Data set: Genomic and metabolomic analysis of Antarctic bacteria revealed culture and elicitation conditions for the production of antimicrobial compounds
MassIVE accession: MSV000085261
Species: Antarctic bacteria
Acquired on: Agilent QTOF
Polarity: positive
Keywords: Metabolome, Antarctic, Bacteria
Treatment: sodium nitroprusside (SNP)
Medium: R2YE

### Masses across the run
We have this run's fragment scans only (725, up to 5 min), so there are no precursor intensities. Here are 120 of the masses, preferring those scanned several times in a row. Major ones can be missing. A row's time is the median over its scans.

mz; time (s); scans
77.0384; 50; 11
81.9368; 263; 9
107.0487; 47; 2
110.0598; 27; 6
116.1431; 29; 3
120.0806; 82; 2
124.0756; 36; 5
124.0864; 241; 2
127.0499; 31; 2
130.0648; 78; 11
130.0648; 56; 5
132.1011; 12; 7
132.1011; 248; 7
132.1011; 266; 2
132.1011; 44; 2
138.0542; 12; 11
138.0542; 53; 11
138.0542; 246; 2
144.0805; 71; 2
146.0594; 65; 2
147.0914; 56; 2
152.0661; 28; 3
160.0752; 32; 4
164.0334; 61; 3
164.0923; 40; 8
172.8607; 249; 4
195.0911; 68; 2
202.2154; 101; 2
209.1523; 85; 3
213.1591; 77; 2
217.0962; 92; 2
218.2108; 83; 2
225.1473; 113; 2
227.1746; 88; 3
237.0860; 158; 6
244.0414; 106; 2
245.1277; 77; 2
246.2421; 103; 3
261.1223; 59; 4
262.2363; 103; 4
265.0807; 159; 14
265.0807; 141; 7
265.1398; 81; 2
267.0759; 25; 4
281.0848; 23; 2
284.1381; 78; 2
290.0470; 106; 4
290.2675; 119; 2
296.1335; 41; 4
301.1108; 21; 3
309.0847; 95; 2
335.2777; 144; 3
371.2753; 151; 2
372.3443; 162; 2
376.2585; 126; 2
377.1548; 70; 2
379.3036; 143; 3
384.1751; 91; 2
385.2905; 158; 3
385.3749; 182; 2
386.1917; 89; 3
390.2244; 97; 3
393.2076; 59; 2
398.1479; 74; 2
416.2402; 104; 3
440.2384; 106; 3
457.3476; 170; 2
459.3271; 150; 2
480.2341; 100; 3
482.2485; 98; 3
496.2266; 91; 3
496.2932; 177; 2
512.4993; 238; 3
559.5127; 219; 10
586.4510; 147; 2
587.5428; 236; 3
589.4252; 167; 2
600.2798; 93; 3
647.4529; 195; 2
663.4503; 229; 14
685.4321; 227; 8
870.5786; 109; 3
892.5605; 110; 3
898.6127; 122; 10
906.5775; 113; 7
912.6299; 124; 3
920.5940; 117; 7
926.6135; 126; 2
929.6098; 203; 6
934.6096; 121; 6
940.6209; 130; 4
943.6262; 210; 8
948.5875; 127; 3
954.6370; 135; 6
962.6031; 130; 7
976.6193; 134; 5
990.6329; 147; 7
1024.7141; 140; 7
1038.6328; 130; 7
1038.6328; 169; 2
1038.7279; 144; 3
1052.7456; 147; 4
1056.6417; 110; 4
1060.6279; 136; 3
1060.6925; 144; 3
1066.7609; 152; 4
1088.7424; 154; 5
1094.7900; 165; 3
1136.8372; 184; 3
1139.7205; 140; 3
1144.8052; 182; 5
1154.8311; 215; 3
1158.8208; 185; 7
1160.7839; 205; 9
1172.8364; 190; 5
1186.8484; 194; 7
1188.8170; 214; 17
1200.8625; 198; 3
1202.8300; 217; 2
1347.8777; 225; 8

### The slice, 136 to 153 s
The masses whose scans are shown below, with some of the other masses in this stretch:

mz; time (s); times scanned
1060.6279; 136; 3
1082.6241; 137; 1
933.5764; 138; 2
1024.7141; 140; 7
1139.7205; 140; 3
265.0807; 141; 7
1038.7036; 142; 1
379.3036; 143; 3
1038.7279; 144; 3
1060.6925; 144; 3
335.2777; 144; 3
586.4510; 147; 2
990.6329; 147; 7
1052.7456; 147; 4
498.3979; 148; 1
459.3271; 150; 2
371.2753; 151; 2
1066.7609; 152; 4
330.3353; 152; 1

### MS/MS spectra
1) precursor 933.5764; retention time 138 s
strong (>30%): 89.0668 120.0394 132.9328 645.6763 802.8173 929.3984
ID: Best ion formula, uncertain: C44H89N2O14P2+. The selected precursor is its M+2 isotope peak.

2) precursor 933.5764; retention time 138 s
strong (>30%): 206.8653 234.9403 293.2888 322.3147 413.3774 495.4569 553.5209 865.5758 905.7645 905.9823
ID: Best ion formula, uncertain: C44H89N2O14P2+. The selected precursor is its M+2 isotope peak.

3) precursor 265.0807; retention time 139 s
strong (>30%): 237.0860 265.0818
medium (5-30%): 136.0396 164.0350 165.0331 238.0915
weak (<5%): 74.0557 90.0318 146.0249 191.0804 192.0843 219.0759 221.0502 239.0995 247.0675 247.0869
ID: Composition C12H13N2O5+; not identified further. This scan alone may not settle the call.
Peaks:
  136.0396 C7H6NO2+ (C5H7NO3 lost)
  164.0350 C8H6NO3+ (C4H7NO2 lost)
  237.0860 C11H13N2O4+ (CO lost)
  265.0818 C12H13N2O5+ precursor
Candidates, with the chance of each:
  CC1OC(=O)C1NC(=O)c1cccc(NC=O)c1O as [M+H]+ (in silico) 0.07
  Streptomyceamide B, CC1OC(=O)c2cccc(NC=O)c2OC(=O)C1N as [M+H]+ 0.06
  N-(3-formamido-2-hydroxybenzoyl)-l-threonine, CC(O)C(NC(=O)c1cccc(NC=O)c1O)C(=O)O as [M+H-H2O]+ 0.06
  CC1OC(c2cccc(NC=O)c2O)=NC1C(=O)O as [M+H]+ (in silico) 0.05
  none of these 0.76

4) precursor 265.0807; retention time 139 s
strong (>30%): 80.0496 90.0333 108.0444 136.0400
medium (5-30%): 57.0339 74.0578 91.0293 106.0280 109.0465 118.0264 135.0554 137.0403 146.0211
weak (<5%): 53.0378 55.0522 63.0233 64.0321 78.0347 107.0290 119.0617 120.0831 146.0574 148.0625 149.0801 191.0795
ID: Composition C12H13N2O5+; not identified further. This scan alone may not settle the call.
Peaks:
  53.0378 C4H5+
  57.0339 C3H5O+
  80.0496 C5H6N+ (C7H7NO5 lost)
  90.0333 C6H4N+ (C6H9NO5 lost)
  91.0293 C5H3N2+ (C7H10O5 lost)
  106.0280 C6H4NO+ (C6H9NO4 lost)
  108.0444 C6H6NO+ (C6H7NO4 lost)
  135.0554 C7H7N2O+ (C5H6O4 lost)
  136.0400 C7H6NO2+ (C5H7NO3 lost)
  191.0795 C10H11N2O2+ (C2H2O3 lost)
Candidates, with the chance of each:
  CC1OC(=O)C1NC(=O)c1cccc(NC=O)c1O as [M+H]+ (in silico) 0.07
  Streptomyceamide B, CC1OC(=O)c2cccc(NC=O)c2OC(=O)C1N as [M+H]+ 0.06
  N-(3-formamido-2-hydroxybenzoyl)-l-threonine, CC(O)C(NC(=O)c1cccc(NC=O)c1O)C(=O)O as [M+H-H2O]+ 0.06
  CC1OC(c2cccc(NC=O)c2O)=NC1C(=O)O as [M+H]+ (in silico) 0.05
  none of these 0.76

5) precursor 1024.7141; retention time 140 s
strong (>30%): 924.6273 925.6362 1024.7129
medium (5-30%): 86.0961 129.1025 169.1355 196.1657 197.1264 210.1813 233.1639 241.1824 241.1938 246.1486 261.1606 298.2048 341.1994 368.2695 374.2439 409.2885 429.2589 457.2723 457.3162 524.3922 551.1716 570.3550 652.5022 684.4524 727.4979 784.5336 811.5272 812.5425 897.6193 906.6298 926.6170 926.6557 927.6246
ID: Low-mass fragments fit 86.0961 C5H12N+.

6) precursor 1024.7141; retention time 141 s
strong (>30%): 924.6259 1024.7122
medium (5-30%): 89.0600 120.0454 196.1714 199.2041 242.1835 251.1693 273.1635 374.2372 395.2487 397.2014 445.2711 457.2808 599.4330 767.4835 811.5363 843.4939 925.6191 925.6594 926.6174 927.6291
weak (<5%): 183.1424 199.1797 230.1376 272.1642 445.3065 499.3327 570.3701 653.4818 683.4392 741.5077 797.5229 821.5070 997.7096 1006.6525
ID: Losses from the precursor: HCN to 997.7096. Low-mass fragments fit 89.0600 C4H9O2+.

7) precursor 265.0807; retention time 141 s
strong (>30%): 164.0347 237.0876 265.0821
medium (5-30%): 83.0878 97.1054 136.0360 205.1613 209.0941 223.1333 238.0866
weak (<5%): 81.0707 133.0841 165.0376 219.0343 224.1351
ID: Composition C12H13N2O5+; not identified further. This scan alone may not settle the call.
Peaks:
  81.0707 C6H9+ (C6H4N2O5 lost)
  164.0347 C8H6NO3+ (C4H7NO2 lost)
  237.0876 C11H13N2O4+ (CO lost)
  265.0821 C12H13N2O5+ precursor
Candidates, with the chance of each:
  CC1OC(=O)C1NC(=O)c1cccc(NC=O)c1O as [M+H]+ (in silico) 0.07
  Streptomyceamide B, CC1OC(=O)c2cccc(NC=O)c2OC(=O)C1N as [M+H]+ 0.06
  N-(3-formamido-2-hydroxybenzoyl)-l-threonine, CC(O)C(NC(=O)c1cccc(NC=O)c1O)C(=O)O as [M+H-H2O]+ 0.06
  CC1OC(c2cccc(NC=O)c2O)=NC1C(=O)O as [M+H]+ (in silico) 0.05
  none of these 0.76

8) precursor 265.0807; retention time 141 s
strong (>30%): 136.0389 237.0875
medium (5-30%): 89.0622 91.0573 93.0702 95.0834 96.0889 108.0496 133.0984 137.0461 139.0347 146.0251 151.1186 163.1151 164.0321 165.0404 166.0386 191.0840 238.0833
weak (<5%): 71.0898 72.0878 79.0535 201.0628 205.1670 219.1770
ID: Best ion formula, uncertain: C12H13N2O5+.
Peaks:
  93.0702 C7H9+ (C5H4N2O5 lost)
  136.0389 C7H6NO2+ (C5H7NO3 lost)
  139.0347 C2H7N2O5+ (C10H6 lost)
  164.0321 C8H6NO3+ (C4H7NO2 lost)
  237.0875 C11H13N2O4+ (CO lost)

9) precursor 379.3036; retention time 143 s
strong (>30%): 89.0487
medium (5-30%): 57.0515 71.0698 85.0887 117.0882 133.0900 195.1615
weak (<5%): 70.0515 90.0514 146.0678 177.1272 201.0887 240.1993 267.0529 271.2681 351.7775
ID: Composition C20H43O6+; not identified further. This scan alone may not settle the call. Some main peaks are unassigned, so the spectrum may be mixed.

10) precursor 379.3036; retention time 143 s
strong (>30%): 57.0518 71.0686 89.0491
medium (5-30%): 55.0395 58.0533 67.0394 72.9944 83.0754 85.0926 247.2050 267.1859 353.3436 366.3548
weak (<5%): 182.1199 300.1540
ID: Composition C20H43O6+; not identified further. This scan alone may not settle the call. Some main peaks are unassigned, so the spectrum may be mixed.

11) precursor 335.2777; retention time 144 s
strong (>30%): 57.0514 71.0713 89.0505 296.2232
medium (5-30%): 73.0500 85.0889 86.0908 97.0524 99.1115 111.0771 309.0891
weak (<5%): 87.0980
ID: Composition C18H39O5+; not identified further. This scan alone may not settle the call. Some main peaks are unassigned, so the spectrum may be mixed.

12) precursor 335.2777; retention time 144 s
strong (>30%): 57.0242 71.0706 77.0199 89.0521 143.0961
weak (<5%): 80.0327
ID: Best ion formula, uncertain: C18H39O5+. This scan alone may not settle the call. Some main peaks are unassigned, so the spectrum may be mixed.

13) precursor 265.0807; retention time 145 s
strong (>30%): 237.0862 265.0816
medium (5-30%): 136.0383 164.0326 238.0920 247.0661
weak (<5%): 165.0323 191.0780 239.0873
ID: Composition C12H13N2O5+; not identified further. This scan alone may not settle the call.
Peaks:
  136.0383 C7H6NO2+ (C5H7NO3 lost)
  164.0326 C8H6NO3+ (C4H7NO2 lost)
  237.0862 C11H13N2O4+ (CO lost)
  265.0816 C12H13N2O5+ precursor
Candidates, with the chance of each:
  CC1OC(=O)C1NC(=O)c1cccc(NC=O)c1O as [M+H]+ (in silico) 0.07
  Streptomyceamide B, CC1OC(=O)c2cccc(NC=O)c2OC(=O)C1N as [M+H]+ 0.06
  N-(3-formamido-2-hydroxybenzoyl)-l-threonine, CC(O)C(NC(=O)c1cccc(NC=O)c1O)C(=O)O as [M+H-H2O]+ 0.06
  CC1OC(c2cccc(NC=O)c2O)=NC1C(=O)O as [M+H]+ (in silico) 0.05
  none of these 0.76

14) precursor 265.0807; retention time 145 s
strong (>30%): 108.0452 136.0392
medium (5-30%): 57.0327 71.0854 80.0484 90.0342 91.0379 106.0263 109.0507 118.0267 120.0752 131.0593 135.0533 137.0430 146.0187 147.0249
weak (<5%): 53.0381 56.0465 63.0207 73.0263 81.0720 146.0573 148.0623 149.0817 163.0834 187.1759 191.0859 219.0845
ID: Composition C12H13N2O5+; not identified further. This scan alone may not settle the call.
Peaks:
  53.0381 C4H5+
  57.0327 C3H5O+
  80.0484 C5H6N+ (C7H7NO5 lost)
  90.0342 C6H4N+ (C6H9NO5 lost)
  108.0452 C6H6NO+ (C6H7NO4 lost)
  131.0593 C8H7N2+ (C4H6O5 lost)
  135.0533 C7H7N2O+ (C5H6O4 lost)
  136.0392 C7H6NO2+ (C5H7NO3 lost)
Candidates, with the chance of each:
  CC1OC(=O)C1NC(=O)c1cccc(NC=O)c1O as [M+H]+ (in silico) 0.07
  Streptomyceamide B, CC1OC(=O)c2cccc(NC=O)c2OC(=O)C1N as [M+H]+ 0.06
  N-(3-formamido-2-hydroxybenzoyl)-l-threonine, CC(O)C(NC(=O)c1cccc(NC=O)c1O)C(=O)O as [M+H-H2O]+ 0.06
  CC1OC(c2cccc(NC=O)c2O)=NC1C(=O)O as [M+H]+ (in silico) 0.05
  none of these 0.76

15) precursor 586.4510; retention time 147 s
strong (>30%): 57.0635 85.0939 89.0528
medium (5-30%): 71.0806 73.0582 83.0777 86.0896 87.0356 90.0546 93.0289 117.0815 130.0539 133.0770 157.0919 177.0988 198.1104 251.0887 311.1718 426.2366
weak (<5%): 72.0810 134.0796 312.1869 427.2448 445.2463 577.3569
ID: Composition C29H64NO10+; not identified further. This scan alone may not settle the call. Some main peaks are unassigned, so the spectrum may be mixed.

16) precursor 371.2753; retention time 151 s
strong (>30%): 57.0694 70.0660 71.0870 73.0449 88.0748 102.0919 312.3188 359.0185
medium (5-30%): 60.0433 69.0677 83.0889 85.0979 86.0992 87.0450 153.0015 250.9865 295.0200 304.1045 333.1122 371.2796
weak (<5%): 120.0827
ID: Low-mass fragments fit 88.0748 C4H10NO+, 87.0450 C4H7O2+, 70.0660 C4H8N+, 60.0433 C2H6NO+, 57.0694 C4H9+.

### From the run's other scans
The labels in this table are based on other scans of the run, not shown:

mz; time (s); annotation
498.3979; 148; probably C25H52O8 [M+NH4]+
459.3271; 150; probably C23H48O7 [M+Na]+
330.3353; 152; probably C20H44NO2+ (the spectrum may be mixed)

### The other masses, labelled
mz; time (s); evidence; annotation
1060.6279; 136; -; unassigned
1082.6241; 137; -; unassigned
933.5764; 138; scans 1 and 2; perhaps an isotope peak of C44H89N2O14P2+
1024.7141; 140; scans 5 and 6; unassigned
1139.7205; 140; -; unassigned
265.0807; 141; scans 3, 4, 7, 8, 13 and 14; probably C12H13N2O5+
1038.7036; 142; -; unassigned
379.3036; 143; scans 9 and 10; probably C20H43O6+ (the spectrum may be mixed)
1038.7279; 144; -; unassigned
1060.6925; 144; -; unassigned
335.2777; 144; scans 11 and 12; probably C18H39O5+ (the spectrum may be mixed)
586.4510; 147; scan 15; probably C29H64NO10+ (the spectrum may be mixed)
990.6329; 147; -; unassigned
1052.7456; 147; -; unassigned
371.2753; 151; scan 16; unassigned
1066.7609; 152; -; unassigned